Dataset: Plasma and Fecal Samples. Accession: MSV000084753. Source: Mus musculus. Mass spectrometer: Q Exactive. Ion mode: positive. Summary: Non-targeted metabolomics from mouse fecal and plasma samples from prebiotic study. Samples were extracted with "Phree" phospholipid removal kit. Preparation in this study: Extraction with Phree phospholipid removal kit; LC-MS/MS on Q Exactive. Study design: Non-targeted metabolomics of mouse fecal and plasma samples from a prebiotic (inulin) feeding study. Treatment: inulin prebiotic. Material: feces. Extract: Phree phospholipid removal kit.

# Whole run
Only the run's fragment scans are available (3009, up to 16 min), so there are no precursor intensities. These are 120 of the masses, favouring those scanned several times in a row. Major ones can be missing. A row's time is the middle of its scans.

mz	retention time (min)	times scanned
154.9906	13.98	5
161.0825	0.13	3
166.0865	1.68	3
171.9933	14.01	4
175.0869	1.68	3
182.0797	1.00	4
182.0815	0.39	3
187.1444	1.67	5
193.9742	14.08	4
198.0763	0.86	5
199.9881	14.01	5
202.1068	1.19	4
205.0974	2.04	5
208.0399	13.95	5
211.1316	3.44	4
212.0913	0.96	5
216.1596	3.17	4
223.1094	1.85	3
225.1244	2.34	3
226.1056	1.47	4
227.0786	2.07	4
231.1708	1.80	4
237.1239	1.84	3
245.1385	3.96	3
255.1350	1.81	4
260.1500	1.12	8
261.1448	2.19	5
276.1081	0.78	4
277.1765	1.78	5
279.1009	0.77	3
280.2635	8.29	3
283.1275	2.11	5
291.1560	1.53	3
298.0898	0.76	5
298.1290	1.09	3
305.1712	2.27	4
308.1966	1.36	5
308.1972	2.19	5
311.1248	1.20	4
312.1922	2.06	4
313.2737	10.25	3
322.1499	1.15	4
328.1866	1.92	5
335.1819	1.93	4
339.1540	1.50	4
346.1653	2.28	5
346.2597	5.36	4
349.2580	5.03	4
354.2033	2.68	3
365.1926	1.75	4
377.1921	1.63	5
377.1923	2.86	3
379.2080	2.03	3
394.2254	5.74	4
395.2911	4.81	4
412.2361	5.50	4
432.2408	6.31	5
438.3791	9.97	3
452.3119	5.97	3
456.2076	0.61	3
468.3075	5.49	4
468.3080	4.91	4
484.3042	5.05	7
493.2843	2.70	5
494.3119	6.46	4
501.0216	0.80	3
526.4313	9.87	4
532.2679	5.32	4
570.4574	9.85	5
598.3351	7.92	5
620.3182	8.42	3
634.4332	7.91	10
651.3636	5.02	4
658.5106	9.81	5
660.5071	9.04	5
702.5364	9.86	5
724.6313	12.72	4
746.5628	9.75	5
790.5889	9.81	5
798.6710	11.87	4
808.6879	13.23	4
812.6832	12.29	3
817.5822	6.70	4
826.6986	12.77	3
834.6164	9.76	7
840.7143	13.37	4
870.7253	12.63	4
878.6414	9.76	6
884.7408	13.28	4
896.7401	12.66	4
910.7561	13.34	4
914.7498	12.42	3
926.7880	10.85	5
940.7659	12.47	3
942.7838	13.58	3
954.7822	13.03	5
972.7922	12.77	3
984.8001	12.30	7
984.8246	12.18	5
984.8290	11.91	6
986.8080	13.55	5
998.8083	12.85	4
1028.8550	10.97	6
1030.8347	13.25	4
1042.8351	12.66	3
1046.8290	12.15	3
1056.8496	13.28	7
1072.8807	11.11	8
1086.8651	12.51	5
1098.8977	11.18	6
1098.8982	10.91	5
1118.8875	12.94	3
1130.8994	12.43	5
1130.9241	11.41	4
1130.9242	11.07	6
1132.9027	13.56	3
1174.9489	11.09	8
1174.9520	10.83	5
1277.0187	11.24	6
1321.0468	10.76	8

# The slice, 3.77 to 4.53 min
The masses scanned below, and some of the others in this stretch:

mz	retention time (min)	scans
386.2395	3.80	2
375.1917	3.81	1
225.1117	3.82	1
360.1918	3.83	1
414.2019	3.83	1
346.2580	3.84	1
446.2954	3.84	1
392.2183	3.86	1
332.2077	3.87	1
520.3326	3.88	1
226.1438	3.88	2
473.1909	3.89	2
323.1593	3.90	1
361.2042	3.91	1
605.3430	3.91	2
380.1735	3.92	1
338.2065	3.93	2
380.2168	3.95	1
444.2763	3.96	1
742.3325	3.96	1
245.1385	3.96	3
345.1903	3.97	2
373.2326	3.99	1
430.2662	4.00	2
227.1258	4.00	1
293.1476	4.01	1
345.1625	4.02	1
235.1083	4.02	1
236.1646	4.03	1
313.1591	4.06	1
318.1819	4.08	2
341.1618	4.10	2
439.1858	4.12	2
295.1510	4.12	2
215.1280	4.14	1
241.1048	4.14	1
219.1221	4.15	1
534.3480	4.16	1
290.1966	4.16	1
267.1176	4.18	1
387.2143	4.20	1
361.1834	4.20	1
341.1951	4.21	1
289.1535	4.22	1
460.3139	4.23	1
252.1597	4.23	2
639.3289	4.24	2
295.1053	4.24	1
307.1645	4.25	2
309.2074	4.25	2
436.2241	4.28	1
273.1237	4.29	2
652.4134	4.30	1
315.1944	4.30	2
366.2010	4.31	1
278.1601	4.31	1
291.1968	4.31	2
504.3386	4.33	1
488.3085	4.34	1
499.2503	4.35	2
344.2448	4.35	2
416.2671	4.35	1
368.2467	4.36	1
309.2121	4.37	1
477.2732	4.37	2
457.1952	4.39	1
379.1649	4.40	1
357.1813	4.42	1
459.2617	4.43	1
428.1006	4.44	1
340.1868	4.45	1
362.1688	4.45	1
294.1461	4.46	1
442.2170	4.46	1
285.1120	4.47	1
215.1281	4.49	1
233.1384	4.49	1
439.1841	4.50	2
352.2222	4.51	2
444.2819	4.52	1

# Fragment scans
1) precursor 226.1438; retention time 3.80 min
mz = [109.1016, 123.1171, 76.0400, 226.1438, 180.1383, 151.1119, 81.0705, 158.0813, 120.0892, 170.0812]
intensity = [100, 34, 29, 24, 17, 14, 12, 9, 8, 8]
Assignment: The ion is C12H20NO3+. Confidence 1.00. Likely class: Carboxylic acids and derivatives.
Peaks:
- 76.0400 C2H6NO2+
- 81.0705 C6H9+
- 109.1016 C8H13+
- 123.1171 C9H15+
- 151.1119 C10H15O+ (C2H5NO2 lost)
- 158.0813 C7H12NO3+ (C5H8 lost)
- 170.0812 C8H12NO3+ (C4H8 lost)
- 180.1383 C11H18NO+ (CH2O2 lost)
- 226.1438 C12H20NO3+ precursor

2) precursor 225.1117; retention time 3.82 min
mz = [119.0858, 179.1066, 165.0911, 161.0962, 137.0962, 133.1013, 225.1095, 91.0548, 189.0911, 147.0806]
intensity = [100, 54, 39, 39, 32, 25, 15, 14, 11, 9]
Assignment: Likely formula C12H16O4 ([M+H]+, ion C12H17O4+). Confidence 0.72.
Peaks:
- 91.0548 C7H7+
- 119.0858 C9H11+
- 133.1013 C10H13+ (C2H4O4 lost)
- 137.0962 C9H13O+ (C3H4O3 lost)
- 147.0806 C10H11O+ (C2H6O3 lost)
- 161.0962 C11H13O+ (CH2O2 + H2O lost)
- 165.0911 C10H13O2+ (C2H4O2 lost)
- 179.1066 C11H15O2+ (CH2O2 lost)
- 189.0911 C12H13O2+ (2 H2O lost)

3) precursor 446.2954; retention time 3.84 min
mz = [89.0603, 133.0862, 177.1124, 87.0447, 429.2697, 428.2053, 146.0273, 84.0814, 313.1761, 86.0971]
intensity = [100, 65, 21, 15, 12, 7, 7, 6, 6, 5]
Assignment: Likely formula C19H40O10 ([M+NH4]+, ion C19H44NO10+). Confidence 0.96. Likely class: Organooxygen compounds.
Peaks:
- 87.0447 C4H7O2+
- 89.0603 C4H9O2+
- 133.0862 C6H13O3+
- 177.1124 C8H17O4+
- 429.2697 C19H41O10+ (NH3 lost)
Structure candidates for C19H40O10 [M+NH4]+, most likely first:
- CC(O)COCCOCCOCCOCCOCCOCCOCCOCCO 27%
- CC(CO)OCCOCCOCCOCCOCCOCCOCCOCCO (in silico) 9%
- nonaethylene glycol monomethyl ether, COCCOCCOCCOCCOCCOCCOCCOCCOCCO 7%
- OCCCOCCOCCOCCOCCOCCOCCOCCOCCO (in silico) 4%
- not listed 53%

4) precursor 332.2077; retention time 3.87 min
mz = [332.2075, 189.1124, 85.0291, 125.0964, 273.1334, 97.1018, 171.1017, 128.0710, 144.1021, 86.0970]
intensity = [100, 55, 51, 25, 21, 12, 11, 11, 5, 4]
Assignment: Fragments are those of a acylcarnitine. Mass fits CAR 9:1;O2, C16H29NO6, as [M+H]+.
Peaks:
- 85.0291 C4H5O2+
- 86.0970 C5H12N+
- 97.1018 C7H13+
- 125.0964 C8H13O+
- 128.0710 C6H10NO2+
- 144.1021 C7H14NO2+
- 171.1017 C9H15O3+
- 189.1124 C9H17O4+
- 273.1334 C13H21O6+ (C3H9N lost)
- 332.2075 C16H30NO6+ precursor

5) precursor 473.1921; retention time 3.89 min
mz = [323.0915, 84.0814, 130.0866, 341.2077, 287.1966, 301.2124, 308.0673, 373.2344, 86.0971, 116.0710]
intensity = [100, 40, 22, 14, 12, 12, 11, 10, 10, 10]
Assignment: Fragments with one fitting formula: 130.0866 C6H12NO2+, 116.0710 C5H10NO2+, 86.0971 C5H12N+, 84.0814 C5H10N+. Often a marker: 84.0814 (lysine or pipecolate immonium); isomers are possible. Tentative formulas, best first: C19H34N2NaO8S+ 0.08.

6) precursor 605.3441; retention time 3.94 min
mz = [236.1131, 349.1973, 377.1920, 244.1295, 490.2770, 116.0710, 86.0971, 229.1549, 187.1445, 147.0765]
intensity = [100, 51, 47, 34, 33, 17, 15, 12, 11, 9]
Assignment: Fragments with one fitting formula: 147.0765 C5H11N2O3+, 116.0710 C5H10NO2+, 86.0971 C5H12N+.

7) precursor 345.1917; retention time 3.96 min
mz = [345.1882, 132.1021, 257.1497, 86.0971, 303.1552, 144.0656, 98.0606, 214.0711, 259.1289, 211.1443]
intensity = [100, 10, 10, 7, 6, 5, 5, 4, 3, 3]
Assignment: Fragments with one fitting formula: 144.0656 C6H10NO3+, 132.1021 C6H14NO2+, 98.0606 C5H8NO+, 86.0971 C5H12N+. Often a marker: 86.0971 (leucine or isoleucine immonium); isomers are possible.

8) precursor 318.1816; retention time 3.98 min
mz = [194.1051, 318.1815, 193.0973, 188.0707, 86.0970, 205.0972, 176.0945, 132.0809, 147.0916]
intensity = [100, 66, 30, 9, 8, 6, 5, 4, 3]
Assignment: Tentative composition C17H24N3O3+. Confidence 0.82.
Peaks:
- 86.0970 C5H12N+
- 132.0809 C9H10N+
- 188.0707 C11H10NO2+
- 193.0973 C10H13N2O2+
- 194.1051 C10H14N2O2+•
- 205.0972 C11H13N2O2+
- 318.1815 C17H24N3O3+ precursor

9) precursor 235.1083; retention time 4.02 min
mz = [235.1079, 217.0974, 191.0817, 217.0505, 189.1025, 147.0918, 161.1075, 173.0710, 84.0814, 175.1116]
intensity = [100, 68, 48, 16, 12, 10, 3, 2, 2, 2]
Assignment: The ion is C12H15N2O3+. Confidence 1.00.
Peaks:
- 147.0918 C9H11N2+ (C3H4O3 lost)
- 161.1075 C10H13N2+ (C2H2O3 lost)
- 189.1025 C11H13N2O+ (CH2O2 lost)
- 191.0817 C10H11N2O2+ (C2H4O lost)
- 217.0974 C12H13N2O2+ (H2O lost)
- 235.1079 C12H15N2O3+ precursor

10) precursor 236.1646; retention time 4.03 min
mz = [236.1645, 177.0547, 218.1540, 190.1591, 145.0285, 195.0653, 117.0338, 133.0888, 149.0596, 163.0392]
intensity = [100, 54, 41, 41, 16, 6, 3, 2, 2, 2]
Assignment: Likely formula C14H21NO2 ([M+H]+, ion C14H22NO2+). Confidence 0.93. Likely class: Pyridines and derivatives. A better scan would help confirm this.
Peaks:
- 117.0338 C8H5O+
- 190.1591 C13H20N+ (CH2O2 lost)
- 218.1540 C14H20NO+ (H2O lost)
- 236.1645 C14H22NO2+ precursor

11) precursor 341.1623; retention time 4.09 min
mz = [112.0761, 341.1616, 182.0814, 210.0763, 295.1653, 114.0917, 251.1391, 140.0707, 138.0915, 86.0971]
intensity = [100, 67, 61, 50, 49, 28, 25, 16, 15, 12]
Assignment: Fragments with one fitting formula: 138.0915 C8H12NO+, 114.0917 C6H12NO+, 112.0761 C6H10NO+, 86.0971 C5H12N+. Tentative formulas, best first: C16H26N2O4P+ 0.34.

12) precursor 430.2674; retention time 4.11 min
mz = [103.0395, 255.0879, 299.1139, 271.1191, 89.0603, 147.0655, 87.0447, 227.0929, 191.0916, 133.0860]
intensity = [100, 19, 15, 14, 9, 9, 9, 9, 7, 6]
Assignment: Fragments with one fitting formula: 103.0395 C4H7O3+, 89.0603 C4H9O2+, 87.0447 C4H7O2+. Tentative formulas, best first: C22H37N3NaO4+ 0.21.

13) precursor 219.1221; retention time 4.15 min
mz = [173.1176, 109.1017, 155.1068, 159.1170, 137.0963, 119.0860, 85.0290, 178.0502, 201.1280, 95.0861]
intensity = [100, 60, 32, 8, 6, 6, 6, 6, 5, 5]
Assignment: Likely formula C10H18O5 ([M+H]+, ion C10H19O5+). Confidence 0.96.
Peaks:
- 85.0290 C4H5O2+
- 95.0861 C7H11+
- 109.1017 C8H13+
- 119.0860 C9H11+
- 137.0963 C9H13O+
- 155.1068 C9H15O2+ (CH2O2 + H2O lost)
- 173.1176 C9H17O3+ (CH2O2 lost)
Structure candidates for C10H18O5 [M+H]+, most likely first:
- 2-Hydroxydecanedioic acid, O=C(O)CCCCCCCC(O)C(=O)O 44%
- not listed 56%

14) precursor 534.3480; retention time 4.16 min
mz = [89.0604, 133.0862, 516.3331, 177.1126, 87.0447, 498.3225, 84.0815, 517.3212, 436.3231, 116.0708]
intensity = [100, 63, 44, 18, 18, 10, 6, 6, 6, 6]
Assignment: Likely formula C23H48O12 ([M+NH4]+, ion C23H52NO12+). Confidence 0.92. Likely class: Organooxygen compounds.
Peaks:
- 87.0447 C4H7O2+
- 89.0604 C4H9O2+
- 133.0862 C6H13O3+
- 177.1126 C8H17O4+
- 517.3212 C23H49O12+ (NH3 lost)

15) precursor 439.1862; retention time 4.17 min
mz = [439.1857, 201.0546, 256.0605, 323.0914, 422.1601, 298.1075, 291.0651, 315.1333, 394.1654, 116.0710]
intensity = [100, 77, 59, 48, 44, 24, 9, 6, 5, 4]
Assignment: Likely formula C24H26N2O6 ([M+H]+, ion C24H27N2O6+). Confidence 0.85.
Peaks:
- 116.0710 C5H10NO2+
- 201.0546 C12H9O3+
- 256.0605 C14H10NO4+
- 291.0651 C18H11O4+
- 298.1075 C17H16NO4+
- 315.1333 C17H19N2O4+
- 323.0914 C19H15O5+
- 394.1654 C23H24NO5+ (CH3NO lost)
- 422.1601 C24H24NO6+ (NH3 lost)
- 439.1857 C24H27N2O6+ precursor

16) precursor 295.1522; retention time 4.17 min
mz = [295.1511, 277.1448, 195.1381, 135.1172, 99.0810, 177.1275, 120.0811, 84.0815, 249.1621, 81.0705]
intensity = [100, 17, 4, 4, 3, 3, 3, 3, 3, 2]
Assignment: Fragments with one fitting formula: 135.1172 C10H15+, 120.0811 C8H10N+, 99.0810 C6H11O+, 84.0815 C5H10N+, 81.0705 C6H9+. Often a marker: 120.0811 (phenylalanine immonium), 84.0815 (lysine or pipecolate immonium); isomers are possible.

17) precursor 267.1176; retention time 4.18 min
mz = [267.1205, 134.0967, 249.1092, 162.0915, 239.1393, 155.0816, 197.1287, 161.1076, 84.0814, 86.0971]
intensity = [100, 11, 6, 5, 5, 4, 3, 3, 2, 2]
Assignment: Fragments with one fitting formula: 161.1076 C10H13N2+, 134.0967 C9H12N+, 86.0971 C5H12N+, 84.0814 C5H10N+. Often a marker: 86.0971 (leucine or isoleucine immonium), 84.0814 (lysine or pipecolate immonium); isomers are possible.

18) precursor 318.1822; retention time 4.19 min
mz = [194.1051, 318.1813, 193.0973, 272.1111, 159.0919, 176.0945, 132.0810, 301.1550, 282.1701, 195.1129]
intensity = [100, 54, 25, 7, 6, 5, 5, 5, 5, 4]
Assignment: Tentative composition C17H24N3O3+. Confidence 0.82.
Peaks:
- 132.0810 C9H10N+
- 159.0919 C10H11N2+
- 193.0973 C10H13N2O2+
- 194.1051 C10H14N2O2+•
- 301.1550 C17H21N2O3+ (NH3 lost)
- 318.1813 C17H24N3O3+ precursor

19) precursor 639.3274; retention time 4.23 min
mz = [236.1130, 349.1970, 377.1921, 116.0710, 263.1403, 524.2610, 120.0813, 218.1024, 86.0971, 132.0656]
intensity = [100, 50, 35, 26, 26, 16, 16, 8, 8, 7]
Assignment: Likely formula C30H46N4O11 ([M+H]+, ion C30H47N4O11+). Confidence 0.88. Likely class: Carboxylic acids and derivatives.
Peaks:
- 86.0971 C5H12N+
- 116.0710 C5H10NO2+
- 120.0813 C8H10N+
- 132.0656 C5H10NO3+
- 218.1024 C9H16NO5+
- 236.1130 C9H18NO6+
- 263.1403 C14H19N2O3+
- 377.1921 C16H29N2O8+
- 524.2610 C25H38N3O9+
Structure candidates for C30H46N4O11 [M+H]+, most likely first:
- CCC(C)C(NC(=O)C(NCC(=O)C(O)C(O)C(O)CO)C(C)O)C(=O)NC(Cc1ccccc1)C(=O)N1CCCC1C(=O)O (in silico) 12%
- CC(C)CC(NC(=O)C(NCC(=O)C(O)C(O)C(O)CO)C(C)O)C(=O)NC(Cc1ccccc1)C(=O)N1CCCC1C(=O)O (in silico) 8%
- not listed 80%

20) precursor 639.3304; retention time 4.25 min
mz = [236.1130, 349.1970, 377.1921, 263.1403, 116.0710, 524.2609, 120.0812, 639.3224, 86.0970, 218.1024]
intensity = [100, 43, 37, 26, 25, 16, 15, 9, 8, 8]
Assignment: Fragments with one fitting formula: 120.0812 C8H10N+, 116.0710 C5H10NO2+, 86.0970 C5H12N+.

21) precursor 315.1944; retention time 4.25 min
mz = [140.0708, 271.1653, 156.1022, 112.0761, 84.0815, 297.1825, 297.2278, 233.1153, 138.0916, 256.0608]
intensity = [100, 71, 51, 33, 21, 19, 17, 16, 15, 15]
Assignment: Fragments with one fitting formula: 138.0916 C8H12NO+, 112.0761 C6H10NO+, 84.0815 C5H10N+. Often a marker: 84.0815 (lysine or pipecolate immonium); isomers are possible.

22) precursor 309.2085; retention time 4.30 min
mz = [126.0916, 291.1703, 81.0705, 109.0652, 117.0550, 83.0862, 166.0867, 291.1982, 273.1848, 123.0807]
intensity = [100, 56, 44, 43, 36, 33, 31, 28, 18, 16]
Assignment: Losses from the precursor: H2O to 291.1982. Fragments with one fitting formula: 109.0652 C7H9O+, 83.0862 C6H11+, 81.0705 C6H9+.

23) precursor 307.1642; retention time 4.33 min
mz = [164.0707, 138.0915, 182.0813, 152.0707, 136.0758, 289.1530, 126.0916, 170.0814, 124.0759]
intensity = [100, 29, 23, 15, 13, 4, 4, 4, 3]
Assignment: The ion is C16H23N2O4+. Confidence 0.99.
Peaks:
- 136.0758 C8H10NO+
- 138.0915 C8H12NO+
- 152.0707 C8H10NO2+
- 164.0707 C9H10NO2+
- 182.0813 C9H12NO3+

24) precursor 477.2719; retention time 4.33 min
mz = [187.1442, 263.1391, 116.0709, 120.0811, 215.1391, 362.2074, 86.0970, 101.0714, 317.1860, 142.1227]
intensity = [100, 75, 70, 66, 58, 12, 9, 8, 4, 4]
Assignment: Likely formula C24H36N4O6 ([M+H]+, ion C24H37N4O6+). Confidence 0.99. Likely class: Polypeptides.
Peaks:
- 86.0970 C5H12N+
- 101.0714 C4H9N2O+
- 116.0709 C5H10NO2+
- 120.0811 C8H10N+
- 187.1442 C9H19N2O2+
- 215.1391 C10H19N2O3+
- 263.1391 C14H19N2O3+
- 317.1860 C18H25N2O3+
- 362.2074 C19H28N3O4+
Structure candidates for C24H36N4O6 [M+H]+, most likely first:
- CCC(C)C(NC(=O)C(N)C(C)O)C(=O)NC(Cc1ccccc1)C(=O)N1CCCC1C(=O)O (in silico) 19%
- CC(C)CC(NC(=O)C(N)C(C)O)C(=O)NC(Cc1ccccc1)C(=O)N1CCCC1C(=O)O (in silico) 3%
- not listed 78%

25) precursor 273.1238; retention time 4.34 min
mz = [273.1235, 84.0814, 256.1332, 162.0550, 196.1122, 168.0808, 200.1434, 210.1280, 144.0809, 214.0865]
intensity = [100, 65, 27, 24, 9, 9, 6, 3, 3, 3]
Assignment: Likely formula C15H16N2O3 ([M+H]+, ion C15H17N2O3+). A better scan would help confirm this. Confidence 0.82.
Peaks:
- 84.0814 C5H10N+
- 144.0809 C10H10N+
- 162.0550 C9H8NO2+
- 168.0808 C12H10N+
- 196.1122 C14H14N+ (CH3NO3 lost)
- 214.0865 C13H12NO2+ (C2H5NO lost)
- 273.1235 C15H17N2O3+ precursor
Structure candidates for C15H16N2O3 [M+H]+, most likely first:
- N-(2-oxochromen-6-yl)piperidine-2-carboxamide, O=C(Nc1ccc2oc(=O)ccc2c1)C1CCCCN1 12%
- 1-amino-N-(2-oxochromen-6-yl)cyclopentane-1-carboxamide, NC1(C(=O)Nc2ccc3oc(=O)ccc3c2)CCCC1 3%
- not listed 85%

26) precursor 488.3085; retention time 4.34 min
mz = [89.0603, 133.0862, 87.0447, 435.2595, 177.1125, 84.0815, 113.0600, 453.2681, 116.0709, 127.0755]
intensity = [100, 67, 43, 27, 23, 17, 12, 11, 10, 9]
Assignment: Fragments with one fitting formula: 133.0862 C6H13O3+, 127.0755 C7H11O2+, 116.0709 C5H10NO2+, 113.0600 C6H9O2+, 89.0603 C4H9O2+, 87.0447 C4H7O2+, 84.0815 C5H10N+. Often a marker: 133.0862 (polyethylene glycol unit), 89.0603 (polyethylene glycol unit), 84.0815 (lysine or pipecolate immonium); isomers are possible. Tentative formulas, best first: C21H46NO11+ 0.23.

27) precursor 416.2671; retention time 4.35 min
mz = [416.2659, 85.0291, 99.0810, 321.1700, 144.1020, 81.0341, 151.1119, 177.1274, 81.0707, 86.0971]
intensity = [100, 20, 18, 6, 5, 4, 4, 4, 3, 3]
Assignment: Fragments with one fitting formula: 99.0810 C6H11O+, 86.0971 C5H12N+, 85.0291 C4H5O2+, 81.0707 C6H9+, 81.0341 C5H5O+. Often a marker: 86.0971 (leucine or isoleucine immonium); isomers are possible.

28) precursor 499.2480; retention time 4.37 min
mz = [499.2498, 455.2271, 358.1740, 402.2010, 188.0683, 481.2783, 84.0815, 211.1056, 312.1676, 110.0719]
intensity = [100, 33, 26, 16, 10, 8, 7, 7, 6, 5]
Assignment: Fragments with one fitting formula: 84.0815 C5H10N+. Often a marker: 84.0815 (lysine or pipecolate immonium); isomers are possible.

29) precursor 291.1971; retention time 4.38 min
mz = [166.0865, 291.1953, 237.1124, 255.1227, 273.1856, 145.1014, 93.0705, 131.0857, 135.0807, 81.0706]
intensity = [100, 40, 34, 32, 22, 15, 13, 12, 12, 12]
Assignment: Tentative composition C18H27O3+. A better scan would help confirm this.

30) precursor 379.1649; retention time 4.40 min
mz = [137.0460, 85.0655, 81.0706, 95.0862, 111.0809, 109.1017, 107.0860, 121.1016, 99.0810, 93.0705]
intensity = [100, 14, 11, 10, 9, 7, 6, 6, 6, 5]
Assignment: Fragments with one fitting formula: 137.0460 C5H5N4O+, 121.1016 C9H13+, 111.0809 C7H11O+, 109.1017 C8H13+, 107.0860 C8H11+, 99.0810 C6H11O+, 95.0862 C7H11+, 93.0705 C7H9+, 85.0655 C5H9O+, 81.0706 C6H9+.

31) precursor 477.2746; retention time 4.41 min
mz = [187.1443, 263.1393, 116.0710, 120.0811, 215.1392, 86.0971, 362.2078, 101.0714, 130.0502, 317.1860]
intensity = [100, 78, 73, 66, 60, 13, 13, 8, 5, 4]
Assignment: Tentative formulas, best first: C29H37N2O4+ 0.61. If right, neutral C29H36N2O4, [M+H]+. If C29H37N2O4+: assigned product ions: 317.1860 C18H25N2O3+, 263.1393 C14H19N2O3+, 215.1392 C10H19N2O3+, 187.1443 C9H19N2O2+, 130.0502 C5H8NO3+, 120.0811 C8H10N+, 116.0710 C5H10NO2+, 101.0714 C4H9N2O+, 86.0971 C5H12N+.

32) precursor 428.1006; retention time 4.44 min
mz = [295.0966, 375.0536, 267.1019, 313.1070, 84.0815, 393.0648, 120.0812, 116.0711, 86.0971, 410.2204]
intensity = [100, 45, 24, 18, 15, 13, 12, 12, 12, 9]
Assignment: Losses from the precursor: H2O + NH3 to 393.0648. Fragments with one fitting formula: 120.0812 C8H10N+, 116.0711 C5H10NO2+, 86.0971 C5H12N+, 84.0815 C5H10N+. Tentative formulas, best first: C21H19ClN3O5+ 0.35.

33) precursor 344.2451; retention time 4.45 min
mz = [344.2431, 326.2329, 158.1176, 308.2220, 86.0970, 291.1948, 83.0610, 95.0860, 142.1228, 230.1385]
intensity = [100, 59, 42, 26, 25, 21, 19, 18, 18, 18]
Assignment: Tentative composition C18H34NO5+. A better scan would help confirm this. Confidence 0.62.
Peaks:
- 86.0970 C5H12N+
- 95.0860 C7H11+
- 142.1228 C8H16NO+
- 158.1176 C8H16NO2+
- 230.1385 C11H20NO4+
- 291.1948 C18H27O3+ (2 H2O + NH3 lost)
- 308.2220 C18H30NO3+ (2 H2O lost)
- 326.2329 C18H32NO4+ (H2O lost)
- 344.2431 C18H34NO5+ precursor

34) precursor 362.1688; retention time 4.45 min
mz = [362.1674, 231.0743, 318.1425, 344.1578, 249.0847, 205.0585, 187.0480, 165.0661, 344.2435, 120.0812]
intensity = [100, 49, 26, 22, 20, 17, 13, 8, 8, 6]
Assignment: Likely formula C16H25N3O5 ([M+Na]+, ion C16H25N3NaO5+). Confidence 0.91. Likely class: Carboxylic acids and derivatives.
Peaks:
- 120.0812 C8H10N+
- 165.0661 C8H9N2O2+
- 187.0480 C8H8N2NaO2+
- 205.0585 C8H10N2NaO3+
- 231.0743 C10H12N2NaO3+
- 249.0847 C10H14N2NaO4+
- 318.1425 C14H21N3NaO4+ (C2H4O lost)
- 344.1578 C16H23N3NaO4+ (H2O lost)
- 362.1674 C16H25N3NaO5+ precursor

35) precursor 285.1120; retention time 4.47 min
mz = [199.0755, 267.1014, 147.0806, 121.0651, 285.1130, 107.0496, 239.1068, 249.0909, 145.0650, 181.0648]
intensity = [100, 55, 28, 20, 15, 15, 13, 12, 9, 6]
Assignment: The ion is C17H17O4+. Confidence 1.00.
Peaks:
- 107.0496 C7H7O+
- 121.0651 C8H9O+
- 145.0650 C10H9O+
- 147.0806 C10H11O+
- 181.0648 C13H9O+
- 199.0755 C13H11O2+ (C4H6O2 lost)
- 239.1068 C16H15O2+ (CH2O2 lost)
- 249.0909 C17H13O2+ (2 H2O lost)
- 267.1014 C17H15O3+ (H2O lost)
- 285.1130 C17H17O4+ precursor

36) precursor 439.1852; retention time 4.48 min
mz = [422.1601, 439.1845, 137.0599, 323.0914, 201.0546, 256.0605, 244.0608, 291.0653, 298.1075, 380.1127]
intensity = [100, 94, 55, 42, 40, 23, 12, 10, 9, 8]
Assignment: Losses from the precursor: NH3 to 422.1601. Tentative formulas, best first: C24H27N2O6+ 0.66. If C24H27N2O6+: peaks explained: 422.1601 C24H24NO6+, 380.1127 C21H18NO6+, 323.0914 C19H15O5+, 298.1075 C17H16NO4+, 291.0653 C18H11O4+, 256.0605 C14H10NO4+, 244.0608 C13H10NO4+, 201.0546 C12H9O3+, 137.0599 C8H9O2+.

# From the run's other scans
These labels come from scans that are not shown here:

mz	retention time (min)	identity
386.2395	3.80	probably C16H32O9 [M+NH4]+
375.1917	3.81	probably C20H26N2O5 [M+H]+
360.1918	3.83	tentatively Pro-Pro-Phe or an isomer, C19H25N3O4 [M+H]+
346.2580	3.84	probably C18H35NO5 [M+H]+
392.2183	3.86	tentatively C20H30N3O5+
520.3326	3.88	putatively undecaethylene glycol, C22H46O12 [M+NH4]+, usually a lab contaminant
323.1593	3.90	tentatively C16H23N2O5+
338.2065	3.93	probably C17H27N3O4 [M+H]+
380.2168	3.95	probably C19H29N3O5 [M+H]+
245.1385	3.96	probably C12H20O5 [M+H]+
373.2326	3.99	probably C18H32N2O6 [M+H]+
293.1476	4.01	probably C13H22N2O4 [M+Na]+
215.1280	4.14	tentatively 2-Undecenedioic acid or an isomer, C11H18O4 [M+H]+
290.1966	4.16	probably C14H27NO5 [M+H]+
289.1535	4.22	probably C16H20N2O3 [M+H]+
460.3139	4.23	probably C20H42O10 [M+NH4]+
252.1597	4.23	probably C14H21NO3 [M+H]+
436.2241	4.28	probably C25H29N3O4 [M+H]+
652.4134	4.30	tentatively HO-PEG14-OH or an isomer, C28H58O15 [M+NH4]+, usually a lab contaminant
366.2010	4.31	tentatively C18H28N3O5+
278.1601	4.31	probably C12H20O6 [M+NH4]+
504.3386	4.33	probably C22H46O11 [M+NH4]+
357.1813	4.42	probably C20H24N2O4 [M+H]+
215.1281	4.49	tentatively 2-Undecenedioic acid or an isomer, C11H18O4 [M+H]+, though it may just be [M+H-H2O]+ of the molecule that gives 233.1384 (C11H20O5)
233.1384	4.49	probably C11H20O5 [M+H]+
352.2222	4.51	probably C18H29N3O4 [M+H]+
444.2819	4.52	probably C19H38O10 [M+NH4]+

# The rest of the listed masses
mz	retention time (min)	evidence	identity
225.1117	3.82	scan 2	probably C12H16O4 [M+H]+
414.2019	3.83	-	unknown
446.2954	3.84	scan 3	probably C19H40O10 [M+NH4]+
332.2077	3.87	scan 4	CAR 9:1;O2, C16H29NO6 [M+H]+
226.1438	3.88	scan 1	C12H20NO3+
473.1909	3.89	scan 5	unknown
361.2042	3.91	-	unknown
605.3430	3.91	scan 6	unknown
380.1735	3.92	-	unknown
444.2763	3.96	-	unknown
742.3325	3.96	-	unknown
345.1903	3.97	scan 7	unknown
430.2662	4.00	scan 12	unknown
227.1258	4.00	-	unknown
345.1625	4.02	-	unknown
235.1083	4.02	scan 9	C12H15N2O3+
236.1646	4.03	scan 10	probably C14H21NO2 [M+H]+
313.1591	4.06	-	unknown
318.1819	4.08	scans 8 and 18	tentatively C17H24N3O3+
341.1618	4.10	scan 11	unknown
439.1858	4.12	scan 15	probably C24H26N2O6 [M+H]+
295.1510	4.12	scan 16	unknown
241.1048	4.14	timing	probably [M+Na]+ of the molecule that gives 219.1221 (C10H18O5)
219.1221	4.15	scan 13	probably C10H18O5 [M+H]+
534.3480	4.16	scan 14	probably C23H48O12 [M+NH4]+
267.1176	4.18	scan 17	unknown
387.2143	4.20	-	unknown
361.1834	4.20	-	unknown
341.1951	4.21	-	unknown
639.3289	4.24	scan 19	probably C30H46N4O11 [M+H]+
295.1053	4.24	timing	probably [M+Na]+ of the molecule that gives 273.1237 (C15H16N2O3)
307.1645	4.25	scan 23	C16H23N2O4+
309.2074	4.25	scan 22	unknown
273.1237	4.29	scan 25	probably C15H16N2O3 [M+H]+
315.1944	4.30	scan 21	unknown
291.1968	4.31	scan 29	tentatively C18H27O3+
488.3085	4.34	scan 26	unknown
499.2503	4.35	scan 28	unknown
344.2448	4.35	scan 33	tentatively C18H34NO5+
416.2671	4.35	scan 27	unknown
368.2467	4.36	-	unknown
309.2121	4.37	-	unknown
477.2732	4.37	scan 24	probably C24H36N4O6 [M+H]+
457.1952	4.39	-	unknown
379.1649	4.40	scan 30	unknown
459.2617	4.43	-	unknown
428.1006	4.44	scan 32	unknown
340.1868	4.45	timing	probably [M+H]+ of the molecule that gives 362.1688 (C16H25N3O5)
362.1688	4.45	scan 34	probably C16H25N3O5 [M+Na]+
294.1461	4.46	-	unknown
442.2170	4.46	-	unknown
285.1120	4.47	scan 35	C17H17O4+
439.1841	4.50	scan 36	unknown

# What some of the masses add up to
- At 4.15 min, 2 masses probably come from one molecule, C10H18O5: 219.1221 [M+H]+ and 241.1048 [M+Na]+.
- At 4.29 min, 2 masses probably come from one molecule, C15H16N2O3: 273.1237 [M+H]+ and 295.1053 [M+Na]+.
- At 4.45 min, 2 masses probably come from one molecule, C16H25N3O5: 362.1688 [M+Na]+ and 340.1868 [M+H]+.